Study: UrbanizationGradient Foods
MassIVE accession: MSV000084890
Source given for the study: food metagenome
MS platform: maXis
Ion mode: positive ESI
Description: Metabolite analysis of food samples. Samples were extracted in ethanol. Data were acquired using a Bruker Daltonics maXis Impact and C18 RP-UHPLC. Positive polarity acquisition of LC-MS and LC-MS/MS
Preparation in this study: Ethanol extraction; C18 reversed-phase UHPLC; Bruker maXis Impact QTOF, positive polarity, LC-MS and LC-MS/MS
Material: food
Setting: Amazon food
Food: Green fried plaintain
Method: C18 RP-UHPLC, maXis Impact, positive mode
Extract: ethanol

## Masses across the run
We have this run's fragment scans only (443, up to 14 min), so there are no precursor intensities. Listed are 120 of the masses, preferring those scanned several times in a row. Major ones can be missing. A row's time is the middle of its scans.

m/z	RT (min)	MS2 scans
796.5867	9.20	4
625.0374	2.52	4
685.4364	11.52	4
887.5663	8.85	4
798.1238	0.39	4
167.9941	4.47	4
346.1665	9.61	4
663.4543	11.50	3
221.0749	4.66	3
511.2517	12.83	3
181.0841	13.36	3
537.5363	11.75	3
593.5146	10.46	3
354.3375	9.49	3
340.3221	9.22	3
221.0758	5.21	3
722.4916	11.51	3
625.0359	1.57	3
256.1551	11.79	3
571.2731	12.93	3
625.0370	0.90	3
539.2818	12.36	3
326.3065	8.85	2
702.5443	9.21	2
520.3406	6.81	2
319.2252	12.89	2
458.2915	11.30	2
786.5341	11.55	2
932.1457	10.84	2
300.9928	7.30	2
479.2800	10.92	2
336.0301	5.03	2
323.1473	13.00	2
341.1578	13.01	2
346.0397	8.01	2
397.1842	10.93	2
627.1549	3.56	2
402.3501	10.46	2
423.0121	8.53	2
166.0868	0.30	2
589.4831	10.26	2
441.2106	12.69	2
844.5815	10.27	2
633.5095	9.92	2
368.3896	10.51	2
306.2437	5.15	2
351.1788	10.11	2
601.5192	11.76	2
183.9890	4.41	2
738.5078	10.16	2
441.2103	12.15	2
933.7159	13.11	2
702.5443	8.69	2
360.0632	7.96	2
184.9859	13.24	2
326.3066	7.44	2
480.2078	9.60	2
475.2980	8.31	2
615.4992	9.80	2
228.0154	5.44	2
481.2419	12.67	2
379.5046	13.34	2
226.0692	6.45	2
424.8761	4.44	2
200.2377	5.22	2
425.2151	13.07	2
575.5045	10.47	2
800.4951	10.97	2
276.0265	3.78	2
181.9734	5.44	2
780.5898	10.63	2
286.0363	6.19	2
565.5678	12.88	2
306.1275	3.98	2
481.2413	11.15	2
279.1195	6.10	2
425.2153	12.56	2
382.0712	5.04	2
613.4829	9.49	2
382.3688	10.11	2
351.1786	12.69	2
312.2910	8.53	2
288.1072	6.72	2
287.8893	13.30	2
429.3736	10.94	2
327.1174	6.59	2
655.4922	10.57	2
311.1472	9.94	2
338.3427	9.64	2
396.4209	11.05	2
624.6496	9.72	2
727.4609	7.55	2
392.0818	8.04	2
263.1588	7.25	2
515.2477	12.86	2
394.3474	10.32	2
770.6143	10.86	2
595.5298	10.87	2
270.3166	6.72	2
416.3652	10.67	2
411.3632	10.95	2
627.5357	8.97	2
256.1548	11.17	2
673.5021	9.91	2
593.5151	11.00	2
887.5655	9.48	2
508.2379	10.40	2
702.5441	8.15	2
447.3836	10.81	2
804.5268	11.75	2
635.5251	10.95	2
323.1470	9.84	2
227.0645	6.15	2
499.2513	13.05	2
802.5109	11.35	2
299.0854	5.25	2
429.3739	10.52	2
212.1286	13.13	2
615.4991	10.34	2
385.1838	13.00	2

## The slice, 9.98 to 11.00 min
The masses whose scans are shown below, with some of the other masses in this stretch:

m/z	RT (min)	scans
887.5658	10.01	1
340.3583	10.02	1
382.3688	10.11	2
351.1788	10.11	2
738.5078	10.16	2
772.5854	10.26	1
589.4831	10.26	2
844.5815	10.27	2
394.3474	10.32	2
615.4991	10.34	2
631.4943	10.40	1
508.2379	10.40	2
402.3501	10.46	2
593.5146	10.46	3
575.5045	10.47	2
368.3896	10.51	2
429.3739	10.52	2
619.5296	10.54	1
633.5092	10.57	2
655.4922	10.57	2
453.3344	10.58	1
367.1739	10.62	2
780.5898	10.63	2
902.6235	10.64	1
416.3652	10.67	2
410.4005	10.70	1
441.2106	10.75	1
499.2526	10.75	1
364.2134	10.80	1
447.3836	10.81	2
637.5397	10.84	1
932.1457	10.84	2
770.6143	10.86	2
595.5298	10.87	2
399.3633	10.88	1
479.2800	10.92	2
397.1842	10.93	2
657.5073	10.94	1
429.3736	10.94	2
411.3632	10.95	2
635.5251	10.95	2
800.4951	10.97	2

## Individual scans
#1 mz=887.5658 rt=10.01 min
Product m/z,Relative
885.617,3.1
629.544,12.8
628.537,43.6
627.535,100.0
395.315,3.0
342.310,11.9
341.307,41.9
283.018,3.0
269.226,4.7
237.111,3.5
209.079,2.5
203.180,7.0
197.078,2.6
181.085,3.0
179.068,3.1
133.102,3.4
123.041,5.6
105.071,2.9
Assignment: Likely formula C47H83O13P ([M+H]+, ion C47H84O13P+). Estimated probability 0.97. Likely class: Glycerophospholipids.
Assigned peaks:
203.180: C15H23+
341.307: C21H41O3+
627.535: C41H71O4+

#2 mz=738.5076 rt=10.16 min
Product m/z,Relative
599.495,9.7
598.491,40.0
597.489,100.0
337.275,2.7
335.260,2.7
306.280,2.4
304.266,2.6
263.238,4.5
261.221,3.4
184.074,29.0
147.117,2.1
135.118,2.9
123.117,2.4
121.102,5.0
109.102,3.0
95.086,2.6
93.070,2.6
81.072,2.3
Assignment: The ion is C41H73NO8P+.

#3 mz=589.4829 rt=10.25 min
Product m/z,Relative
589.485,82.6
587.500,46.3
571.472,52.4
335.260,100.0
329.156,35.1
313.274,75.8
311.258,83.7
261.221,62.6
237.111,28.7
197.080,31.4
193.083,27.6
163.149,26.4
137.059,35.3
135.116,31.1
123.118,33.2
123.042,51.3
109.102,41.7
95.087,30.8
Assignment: Likely formula C37H64O5 ([M+H]+, ion C37H65O5+). Estimated probability 0.99. Likely class: Glycerolipids.
Assigned peaks:
95.087: C7H11+
109.102: C8H13+
123.118: C9H15+
163.149: C12H19+
311.258: C19H35O3+
313.274: C19H37O3+
335.260: C21H35O3+
571.472: C37H63O4+ (loss of H2O)
589.485: C37H65O5+ precursor

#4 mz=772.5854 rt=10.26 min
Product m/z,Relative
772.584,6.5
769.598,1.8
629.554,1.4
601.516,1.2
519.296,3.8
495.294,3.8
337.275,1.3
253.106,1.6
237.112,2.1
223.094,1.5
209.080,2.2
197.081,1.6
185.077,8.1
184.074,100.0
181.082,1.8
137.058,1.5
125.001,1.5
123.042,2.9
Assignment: The ion is C43H83NO8P+. Estimated probability 1.00. Likely class: Glycerophospholipids.
Assigned peaks:
184.074: C5H15NO4P+
772.584: C43H83NO8P+ precursor

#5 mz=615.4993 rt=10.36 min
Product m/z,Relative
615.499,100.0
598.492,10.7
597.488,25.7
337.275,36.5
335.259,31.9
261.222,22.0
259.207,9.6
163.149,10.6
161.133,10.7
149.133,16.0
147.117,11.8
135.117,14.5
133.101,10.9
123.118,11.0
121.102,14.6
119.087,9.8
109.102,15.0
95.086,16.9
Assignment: Tentative composition C39H67O5+.
Assigned peaks:
95.086: C7H11+
109.102: C8H13+
119.087: C9H11+
121.102: C9H13+
123.118: C9H15+
133.101: C10H13+
135.117: C10H15+
147.117: C11H15+
149.133: C11H17+
161.133: C12H17+
163.149: C12H19+
259.207: C18H27O+
261.222: C18H29O+
335.259: C21H35O3+
337.275: C21H37O3+
597.488: C39H65O4+ (loss of H2O)
615.499: C39H67O5+ precursor

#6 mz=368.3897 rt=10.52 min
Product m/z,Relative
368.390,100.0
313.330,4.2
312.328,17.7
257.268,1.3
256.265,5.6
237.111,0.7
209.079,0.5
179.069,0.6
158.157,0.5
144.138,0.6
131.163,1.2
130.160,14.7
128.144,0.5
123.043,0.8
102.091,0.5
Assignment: Likely formula C24H49NO ([M+H]+, ion C24H50NO+). Estimated probability 0.99.
Possible structures for C24H49NO [M+H]+ (probability):
N,N-dibutylhexadecanamide, CCCCCCCCCCCCCCCC(=O)N(CCCC)CCCC 0.29
CCCCCCCCCCCCCCCC(=O)N(CC(C)C)CC(C)C (in silico) 0.10
not listed 0.61
Assigned peaks:
130.160: C8H20N+
256.265: C16H34NO+ (loss of C8H16)
312.328: C20H42NO+ (loss of C4H8)
368.390: C24H50NO+ precursor

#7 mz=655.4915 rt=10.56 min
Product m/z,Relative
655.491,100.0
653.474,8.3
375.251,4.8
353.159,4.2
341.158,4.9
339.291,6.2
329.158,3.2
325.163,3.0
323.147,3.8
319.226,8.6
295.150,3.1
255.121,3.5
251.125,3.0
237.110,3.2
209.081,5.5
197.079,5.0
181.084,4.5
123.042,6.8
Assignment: Tentative composition C39H68NaO6+. This scan alone may not settle the call. Estimated probability 0.65.
Assigned peaks:
181.084: C8H14NaO3+
251.125: C12H20NaO4+
255.121: C11H20NaO5+
319.226: C18H32NaO3+
375.251: C21H36NaO4+
655.491: C39H68NaO6+ precursor

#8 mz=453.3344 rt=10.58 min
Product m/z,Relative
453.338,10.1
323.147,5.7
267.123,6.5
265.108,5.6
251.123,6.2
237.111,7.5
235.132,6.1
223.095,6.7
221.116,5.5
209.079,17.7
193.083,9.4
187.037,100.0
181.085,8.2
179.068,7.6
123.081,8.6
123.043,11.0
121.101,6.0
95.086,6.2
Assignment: Tentative composition C28H46NaO3+. Estimated probability 0.55.
Assigned peaks:
95.086: C7H11+
179.068: C8H12NaO3+
181.085: C8H14NaO3+
187.037: C9H8NaO3+
193.083: C9H14NaO3+
221.116: C11H18NaO3+
235.132: C12H20NaO3+
453.338: C28H46NaO3+ precursor

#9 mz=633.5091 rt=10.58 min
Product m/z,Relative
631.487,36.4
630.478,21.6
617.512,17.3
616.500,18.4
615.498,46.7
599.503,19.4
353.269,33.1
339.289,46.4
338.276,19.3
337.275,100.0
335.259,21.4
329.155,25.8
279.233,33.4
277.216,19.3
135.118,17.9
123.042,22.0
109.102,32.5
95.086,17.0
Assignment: Tentatively CCCCCC=CCC=CCCCCCCCC(=O)OCC(COO)OC(=O)CCCCCCCC=CCC=CCCCCC or a related isomer (C39H68O6, [M+H]+). Estimated probability 0.52. Likely class: Glycerolipids.
Assigned peaks:
95.086: C7H11+
109.102: C8H13+
135.118: C10H15+
277.216: C18H29O2+
279.233: C18H31O2+
335.259: C21H35O3+
337.275: C21H37O3+
353.269: C21H37O4+
615.498: C39H67O5+ (loss of H2O)

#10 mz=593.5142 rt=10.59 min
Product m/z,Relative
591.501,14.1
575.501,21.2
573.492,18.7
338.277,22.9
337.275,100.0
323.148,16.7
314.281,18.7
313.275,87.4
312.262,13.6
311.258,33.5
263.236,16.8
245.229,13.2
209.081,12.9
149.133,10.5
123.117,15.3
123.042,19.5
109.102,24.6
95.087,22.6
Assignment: Likely formula C37H68O5 ([M+H]+, ion C37H69O5+). Estimated probability 0.99. Likely class: Glycerolipids.
Assigned peaks:
95.087: C7H11+
109.102: C8H13+
123.117: C9H15+
149.133: C11H17+
245.229: C18H29+
311.258: C19H35O3+
313.275: C19H37O3+
337.275: C21H37O3+

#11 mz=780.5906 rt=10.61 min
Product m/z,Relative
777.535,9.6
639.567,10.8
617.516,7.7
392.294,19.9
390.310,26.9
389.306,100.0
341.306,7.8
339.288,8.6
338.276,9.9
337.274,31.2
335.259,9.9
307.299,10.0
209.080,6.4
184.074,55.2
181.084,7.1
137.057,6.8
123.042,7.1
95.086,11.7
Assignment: The ion is C45H83NO7P+. Estimated probability 0.98. Likely class: Glycerophospholipids.
Assigned peaks:
95.086: C7H11+
184.074: C5H15NO4P+
335.259: C21H35O3+
337.274: C21H37O3+
341.306: C21H41O3+
389.306: C25H41O3+
392.294: C20H43NO4P+

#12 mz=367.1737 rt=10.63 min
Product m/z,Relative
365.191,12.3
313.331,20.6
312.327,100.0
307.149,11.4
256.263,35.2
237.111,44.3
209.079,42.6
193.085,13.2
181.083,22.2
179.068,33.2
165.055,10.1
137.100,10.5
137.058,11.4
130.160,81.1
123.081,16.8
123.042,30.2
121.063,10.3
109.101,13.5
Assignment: Tentative composition C17H28NaO7+. Some main peaks are unassigned, so the spectrum may be mixed.

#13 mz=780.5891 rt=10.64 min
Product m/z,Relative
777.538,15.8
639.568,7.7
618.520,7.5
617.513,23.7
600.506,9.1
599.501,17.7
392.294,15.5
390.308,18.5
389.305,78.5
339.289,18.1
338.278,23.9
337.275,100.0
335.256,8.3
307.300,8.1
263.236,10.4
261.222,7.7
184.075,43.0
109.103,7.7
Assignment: Tentative composition C45H83NO7P+. Estimated probability 0.84. Likely class: Glycerophospholipids.
Assigned peaks:
109.103: C8H13+
184.075: C5H15NO4P+
261.222: C18H29O+
307.300: C21H39O+
337.275: C21H37O3+
339.289: C21H39O3+
389.305: C25H41O3+
392.294: C20H43NO4P+

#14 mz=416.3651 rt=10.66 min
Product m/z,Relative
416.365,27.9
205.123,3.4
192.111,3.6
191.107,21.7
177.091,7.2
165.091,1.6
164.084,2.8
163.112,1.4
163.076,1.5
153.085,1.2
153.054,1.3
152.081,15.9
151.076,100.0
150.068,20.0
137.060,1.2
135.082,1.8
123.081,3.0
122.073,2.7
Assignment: Ranked ion formulas (unconfirmed): C26H46N3O+ 0.66. Top candidate: [M+H]+ of C26H45N3O. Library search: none.

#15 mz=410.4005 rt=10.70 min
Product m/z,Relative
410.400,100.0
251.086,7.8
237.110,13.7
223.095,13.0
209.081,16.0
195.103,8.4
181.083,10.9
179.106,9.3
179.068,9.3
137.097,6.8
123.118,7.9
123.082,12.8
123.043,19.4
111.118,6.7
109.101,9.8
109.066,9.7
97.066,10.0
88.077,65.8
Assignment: Ranked ion formulas (unconfirmed): C26H52NO2+ 0.52. Top candidate: [M+H]+ of C26H51NO2. Under C26H52NO2+: assigned ions: 137.097 C9H13O+, 123.118 C9H15+, 111.118 C8H15+, 109.101 C8H13+, 109.066 C7H9O+, 97.066 C6H9O+, 88.077 C4H10NO+. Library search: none.

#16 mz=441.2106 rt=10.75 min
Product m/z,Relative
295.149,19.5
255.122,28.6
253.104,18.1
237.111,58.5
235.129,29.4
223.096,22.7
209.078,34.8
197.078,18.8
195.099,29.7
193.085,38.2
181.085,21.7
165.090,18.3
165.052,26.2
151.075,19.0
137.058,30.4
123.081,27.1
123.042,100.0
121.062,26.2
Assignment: Likely formula C20H34O9 ([M+Na]+, ion C20H34NaO9+). Estimated probability 0.82.
Assigned peaks:
121.062: C6H10NaO+
151.075: C9H11O2+
165.090: C8H14NaO2+
181.085: C8H14NaO3+
193.085: C9H14NaO3+
223.096: C10H16NaO4+
255.122: C11H20NaO5+ (loss of C9H14O4)

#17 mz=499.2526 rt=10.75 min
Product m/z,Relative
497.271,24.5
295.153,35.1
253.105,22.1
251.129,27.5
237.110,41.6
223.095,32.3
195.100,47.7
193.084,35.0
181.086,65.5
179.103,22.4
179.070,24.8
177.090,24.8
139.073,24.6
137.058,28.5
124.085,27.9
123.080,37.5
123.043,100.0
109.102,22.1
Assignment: Fragments with one fitting formula: 109.102 C8H13+. No formula scored well. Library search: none.

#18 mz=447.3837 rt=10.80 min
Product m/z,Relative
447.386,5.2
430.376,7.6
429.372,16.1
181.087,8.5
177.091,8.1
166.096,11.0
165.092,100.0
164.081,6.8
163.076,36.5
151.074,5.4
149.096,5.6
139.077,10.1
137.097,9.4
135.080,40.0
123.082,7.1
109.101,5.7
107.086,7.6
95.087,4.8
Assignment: The ion is C29H51O3+. Estimated probability 1.00. Likely class: Prenol lipids.
Assigned peaks:
95.087: C7H11+
107.086: C8H11+
109.101: C8H13+
135.080: C9H11O+
137.097: C9H13O+
139.077: C8H11O2+
149.096: C10H13O+
163.076: C10H11O2+
165.092: C10H13O2+
177.091: C11H13O2+
181.087: C10H13O3+
447.386: C29H51O3+ precursor

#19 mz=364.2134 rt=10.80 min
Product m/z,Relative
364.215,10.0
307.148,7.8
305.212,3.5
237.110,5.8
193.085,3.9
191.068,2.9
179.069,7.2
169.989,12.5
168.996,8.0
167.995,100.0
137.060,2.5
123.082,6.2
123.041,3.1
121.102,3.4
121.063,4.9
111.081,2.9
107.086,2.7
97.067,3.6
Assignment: Likely formula C21H33NS2 ([M+H]+, ion C21H34NS2+). Estimated probability 0.72.
Possible structures for C21H33NS2 [M+H]+ (probability):
CCCCCCCCCCCCCCSc1nc2ccccc2s1 (in silico) 0.20
not listed 0.80
Assigned peaks:
167.995: C7H6NS2+ (loss of C14H28)
364.215: C21H34NS2+ precursor

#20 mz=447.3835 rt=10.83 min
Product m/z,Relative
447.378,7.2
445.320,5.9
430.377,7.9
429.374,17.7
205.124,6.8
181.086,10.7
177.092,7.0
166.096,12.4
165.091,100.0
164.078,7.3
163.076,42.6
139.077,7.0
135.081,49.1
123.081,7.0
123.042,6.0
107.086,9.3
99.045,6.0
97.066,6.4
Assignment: The ion is C29H51O3+. Estimated probability 1.00. Likely class: Prenol lipids.
Assigned peaks:
97.066: C6H9O+
99.045: C5H7O2+
107.086: C8H11+
135.081: C9H11O+
139.077: C8H11O2+
163.076: C10H11O2+
165.091: C10H13O2+
177.092: C11H13O2+
181.086: C10H13O3+
205.124: C13H17O2+
429.374: C29H49O2+ (loss of H2O)

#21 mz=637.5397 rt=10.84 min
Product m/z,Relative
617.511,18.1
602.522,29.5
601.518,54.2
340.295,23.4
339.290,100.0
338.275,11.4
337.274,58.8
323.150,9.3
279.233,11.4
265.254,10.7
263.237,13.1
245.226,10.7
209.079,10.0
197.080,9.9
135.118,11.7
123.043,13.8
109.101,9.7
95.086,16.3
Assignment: Tentative composition C39H73O6+.
Assigned peaks:
95.086: C7H11+
109.101: C8H13+
135.118: C10H15+
263.237: C18H31O+
265.254: C18H33O+
279.233: C18H31O2+
337.274: C21H37O3+
339.290: C21H39O3+

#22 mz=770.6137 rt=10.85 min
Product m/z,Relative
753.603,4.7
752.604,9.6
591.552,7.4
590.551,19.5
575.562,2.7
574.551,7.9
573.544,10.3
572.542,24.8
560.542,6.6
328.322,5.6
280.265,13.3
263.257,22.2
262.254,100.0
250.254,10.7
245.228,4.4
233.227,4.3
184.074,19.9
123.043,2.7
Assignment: Lipid HexCer 38:2;O3 (C44H83NO9, [M+H]+); chains and positions are not fixed. Estimated probability 0.98.
Assigned peaks:
233.227: C17H29+
245.228: C18H29+
250.254: C17H32N+
262.254: C18H32N+
280.265: C18H34NO+
328.322: C20H42NO2+
560.542: C37H70NO2+
572.542: C38H70NO2+ (loss of C6H14O7)
590.551: C38H72NO3+ (loss of C6H12O6)
752.604: C44H82NO8+ (loss of H2O)

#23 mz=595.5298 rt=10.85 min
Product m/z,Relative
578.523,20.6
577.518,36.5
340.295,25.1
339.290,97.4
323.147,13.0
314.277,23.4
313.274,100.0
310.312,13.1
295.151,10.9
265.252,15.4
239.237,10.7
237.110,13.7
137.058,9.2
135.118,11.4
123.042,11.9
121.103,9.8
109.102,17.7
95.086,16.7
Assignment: Tentative composition C37H71O5+.
Assigned peaks:
95.086: C7H11+
109.102: C8H13+
121.103: C9H13+
135.118: C10H15+
239.237: C16H31O+
313.274: C19H37O3+
339.290: C21H39O3+

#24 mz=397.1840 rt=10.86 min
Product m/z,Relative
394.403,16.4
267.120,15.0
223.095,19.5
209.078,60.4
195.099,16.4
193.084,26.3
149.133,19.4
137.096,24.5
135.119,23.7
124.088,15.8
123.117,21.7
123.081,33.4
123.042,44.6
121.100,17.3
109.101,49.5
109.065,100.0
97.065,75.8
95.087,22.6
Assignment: Fragments with one fitting formula: 149.133 C11H17+, 135.119 C10H15+, 123.117 C9H15+, 95.087 C7H11+. Ranked ion formulas (unconfirmed): C18H30NaO8+ 0.18. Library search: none.

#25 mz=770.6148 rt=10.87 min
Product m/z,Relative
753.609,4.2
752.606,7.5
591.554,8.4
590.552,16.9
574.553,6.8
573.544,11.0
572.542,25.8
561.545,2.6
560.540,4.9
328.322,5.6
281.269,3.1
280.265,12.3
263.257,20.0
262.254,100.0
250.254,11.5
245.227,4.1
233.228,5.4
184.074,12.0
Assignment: Likely formula C44H83NO9 ([M+H]+, ion C44H84NO9+). Estimated probability 0.93. Likely class: Sphingolipids.
Assigned peaks:
233.228: C17H29+
245.227: C18H29+
250.254: C17H32N+
262.254: C18H32N+
280.265: C18H34NO+
328.322: C20H42NO2+
560.540: C37H70NO2+
572.542: C38H70NO2+ (loss of C6H14O7)
590.552: C38H72NO3+ (loss of C6H12O6)
752.606: C44H82NO8+ (loss of H2O)

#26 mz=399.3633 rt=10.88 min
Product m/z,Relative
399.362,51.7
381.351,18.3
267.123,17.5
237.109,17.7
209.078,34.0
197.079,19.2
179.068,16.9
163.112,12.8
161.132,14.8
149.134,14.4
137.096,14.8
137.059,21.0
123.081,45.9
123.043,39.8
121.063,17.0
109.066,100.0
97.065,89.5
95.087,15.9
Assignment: The ion is C28H47O+. Estimated probability 0.99. Likely class: Steroids and steroid derivatives.
Possible structures for C28H46O [M+H]+ (probability):
CCC(C)CCCC(C)C1CCC2C3CCC4=CC(=O)CCC4(C)C3CCC12C 0.22
campest-4-en-3-one, CC(C)C(C)CCC(C)C1CCC2C3CCC4=CC(=O)CCC4(C)C3CCC12C 0.09
CC(C)CCCC(C)C1CCC2C3C(C)CC4=CC(=O)CCC4(C)C3CCC12C 0.05
CCC(CCCC(C)C)C1CCC2C3CCC4=CC(=O)CCC4(C)C3CCC12C 0.04
not listed 0.60
Assigned peaks:
95.087: C7H11+
97.065: C6H9O+
109.066: C7H9O+
137.096: C9H13O+
149.134: C11H17+
163.112: C11H15O+
399.362: C28H47O+ precursor

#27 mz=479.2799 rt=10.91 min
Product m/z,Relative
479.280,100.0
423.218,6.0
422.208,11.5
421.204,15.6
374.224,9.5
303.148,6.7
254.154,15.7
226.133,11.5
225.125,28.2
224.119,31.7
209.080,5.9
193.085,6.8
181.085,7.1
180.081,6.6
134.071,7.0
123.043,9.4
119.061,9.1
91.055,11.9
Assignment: Precursor loses C4H8 to 423.218. Fragments with one fitting formula: 134.071 C7H8N3+, 91.055 C7H7+. No formula scored well. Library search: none.

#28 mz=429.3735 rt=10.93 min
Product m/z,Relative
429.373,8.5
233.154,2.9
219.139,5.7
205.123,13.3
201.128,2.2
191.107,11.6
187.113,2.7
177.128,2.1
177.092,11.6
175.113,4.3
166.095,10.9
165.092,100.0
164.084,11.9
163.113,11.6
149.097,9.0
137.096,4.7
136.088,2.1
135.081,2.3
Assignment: Likely formula C29H48O2 ([M+H]+, ion C29H49O2+). Estimated probability 0.74. Likely class: Prenol lipids.
Assigned peaks:
137.096: C9H13O+
149.097: C10H13O+
163.113: C11H15O+
164.084: C10H12O2+•
165.092: C10H13O2+
175.113: C12H15O+
177.092: C11H13O2+
191.107: C12H15O2+
205.123: C13H17O2+
219.139: C14H19O2+
429.373: C29H49O2+ precursor

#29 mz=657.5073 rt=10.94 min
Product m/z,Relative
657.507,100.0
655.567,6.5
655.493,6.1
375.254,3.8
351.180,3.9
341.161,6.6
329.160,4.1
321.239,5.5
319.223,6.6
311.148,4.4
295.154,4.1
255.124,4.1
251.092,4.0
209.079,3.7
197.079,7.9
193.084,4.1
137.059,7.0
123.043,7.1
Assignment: Tentative composition C39H70NaO6+.
Assigned peaks:
193.084: C9H14NaO3+
255.124: C13H19O5+
311.148: C14H24NaO6+
657.507: C39H70NaO6+ precursor

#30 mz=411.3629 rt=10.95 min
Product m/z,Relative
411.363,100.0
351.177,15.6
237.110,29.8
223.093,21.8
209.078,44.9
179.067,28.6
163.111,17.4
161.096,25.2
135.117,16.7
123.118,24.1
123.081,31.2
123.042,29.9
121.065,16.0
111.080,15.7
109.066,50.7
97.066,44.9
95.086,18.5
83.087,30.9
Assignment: Tentative composition C29H47O+.

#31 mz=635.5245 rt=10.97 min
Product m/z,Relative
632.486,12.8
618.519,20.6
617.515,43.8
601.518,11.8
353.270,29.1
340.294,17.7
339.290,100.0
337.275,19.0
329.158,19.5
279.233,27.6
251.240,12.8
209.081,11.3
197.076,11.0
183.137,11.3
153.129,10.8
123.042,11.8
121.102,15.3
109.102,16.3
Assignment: Tentative composition C39H71O6+.
Assigned peaks:
109.102: C8H13+
121.102: C9H13+
153.129: C10H17O+
251.240: C17H31O+
279.233: C18H31O2+
337.275: C21H37O3+
339.290: C21H39O3+
353.270: C21H37O4+
617.515: C39H69O5+ (loss of H2O)

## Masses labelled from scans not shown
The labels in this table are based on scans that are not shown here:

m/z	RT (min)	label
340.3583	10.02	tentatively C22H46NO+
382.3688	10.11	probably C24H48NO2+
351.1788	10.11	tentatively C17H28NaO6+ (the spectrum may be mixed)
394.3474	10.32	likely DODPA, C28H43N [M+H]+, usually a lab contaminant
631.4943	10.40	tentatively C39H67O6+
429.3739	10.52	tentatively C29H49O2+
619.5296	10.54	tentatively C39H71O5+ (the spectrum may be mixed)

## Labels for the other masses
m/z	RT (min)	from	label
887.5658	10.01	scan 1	probably C47H83O13P [M+H]+
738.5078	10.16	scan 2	probably C41H73NO8P+
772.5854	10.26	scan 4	C43H83NO8P+
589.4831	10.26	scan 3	probably C37H64O5 [M+H]+
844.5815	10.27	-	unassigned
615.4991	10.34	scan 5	tentatively C39H67O5+
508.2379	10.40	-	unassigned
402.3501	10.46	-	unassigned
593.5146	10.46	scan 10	probably C37H68O5 [M+H]+
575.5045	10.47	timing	probably [M+H-H2O]+ of the molecule that gives 593.5146 (C37H68O5)
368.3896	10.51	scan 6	probably C24H49NO [M+H]+
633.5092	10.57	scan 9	tentatively CCCCCC=CCC=CCCCCCCCC(=O)OCC(COO)OC(=O)CCCCCCCC=CCC=CCCCCC or an isomer, C39H68O6 [M+H]+
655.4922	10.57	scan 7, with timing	probably [M+Na]+ of the molecule that gives 633.5092 (C39H68O6)
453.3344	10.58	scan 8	tentatively C28H46NaO3+
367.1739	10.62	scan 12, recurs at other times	tentatively C17H28NaO7+ (the spectrum may be mixed) (perhaps background, or a peak's tail)
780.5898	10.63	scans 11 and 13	C45H83NO7P+
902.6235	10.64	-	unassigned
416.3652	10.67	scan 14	unassigned
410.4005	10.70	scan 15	unassigned
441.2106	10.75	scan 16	probably C20H34O9 [M+Na]+
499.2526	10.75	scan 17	unassigned
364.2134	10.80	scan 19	probably C21H33NS2 [M+H]+
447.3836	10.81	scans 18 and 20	C29H51O3+
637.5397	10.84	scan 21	tentatively C39H73O6+
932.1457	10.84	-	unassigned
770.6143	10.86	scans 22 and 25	HexCer 38:2;O3, C44H83NO9 [M+H]+
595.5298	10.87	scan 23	tentatively C37H71O5+
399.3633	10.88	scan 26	C28H47O+
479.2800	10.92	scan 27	unassigned
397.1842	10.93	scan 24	unassigned
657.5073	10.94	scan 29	tentatively C39H70NaO6+
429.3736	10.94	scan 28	probably C29H48O2 [M+H]+
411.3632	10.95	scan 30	tentatively C29H47O+
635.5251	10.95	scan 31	tentatively C39H71O6+
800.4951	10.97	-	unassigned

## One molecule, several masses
- At 10.46 min, 2 masses probably come from one molecule, C37H68O5: 593.5146 [M+H]+ and 575.5045 [M+H-H2O]+.
- At 10.57 min, 2 masses probably come from one molecule, tentatively CCCCCC=CCC=CCCCCCCCC(=O)OCC(COO)OC(=O)CCCCCCCC=CCC=CCCCCC or an isomer (C39H68O6): 633.5092 [M+H]+ and 655.4922 [M+Na]+.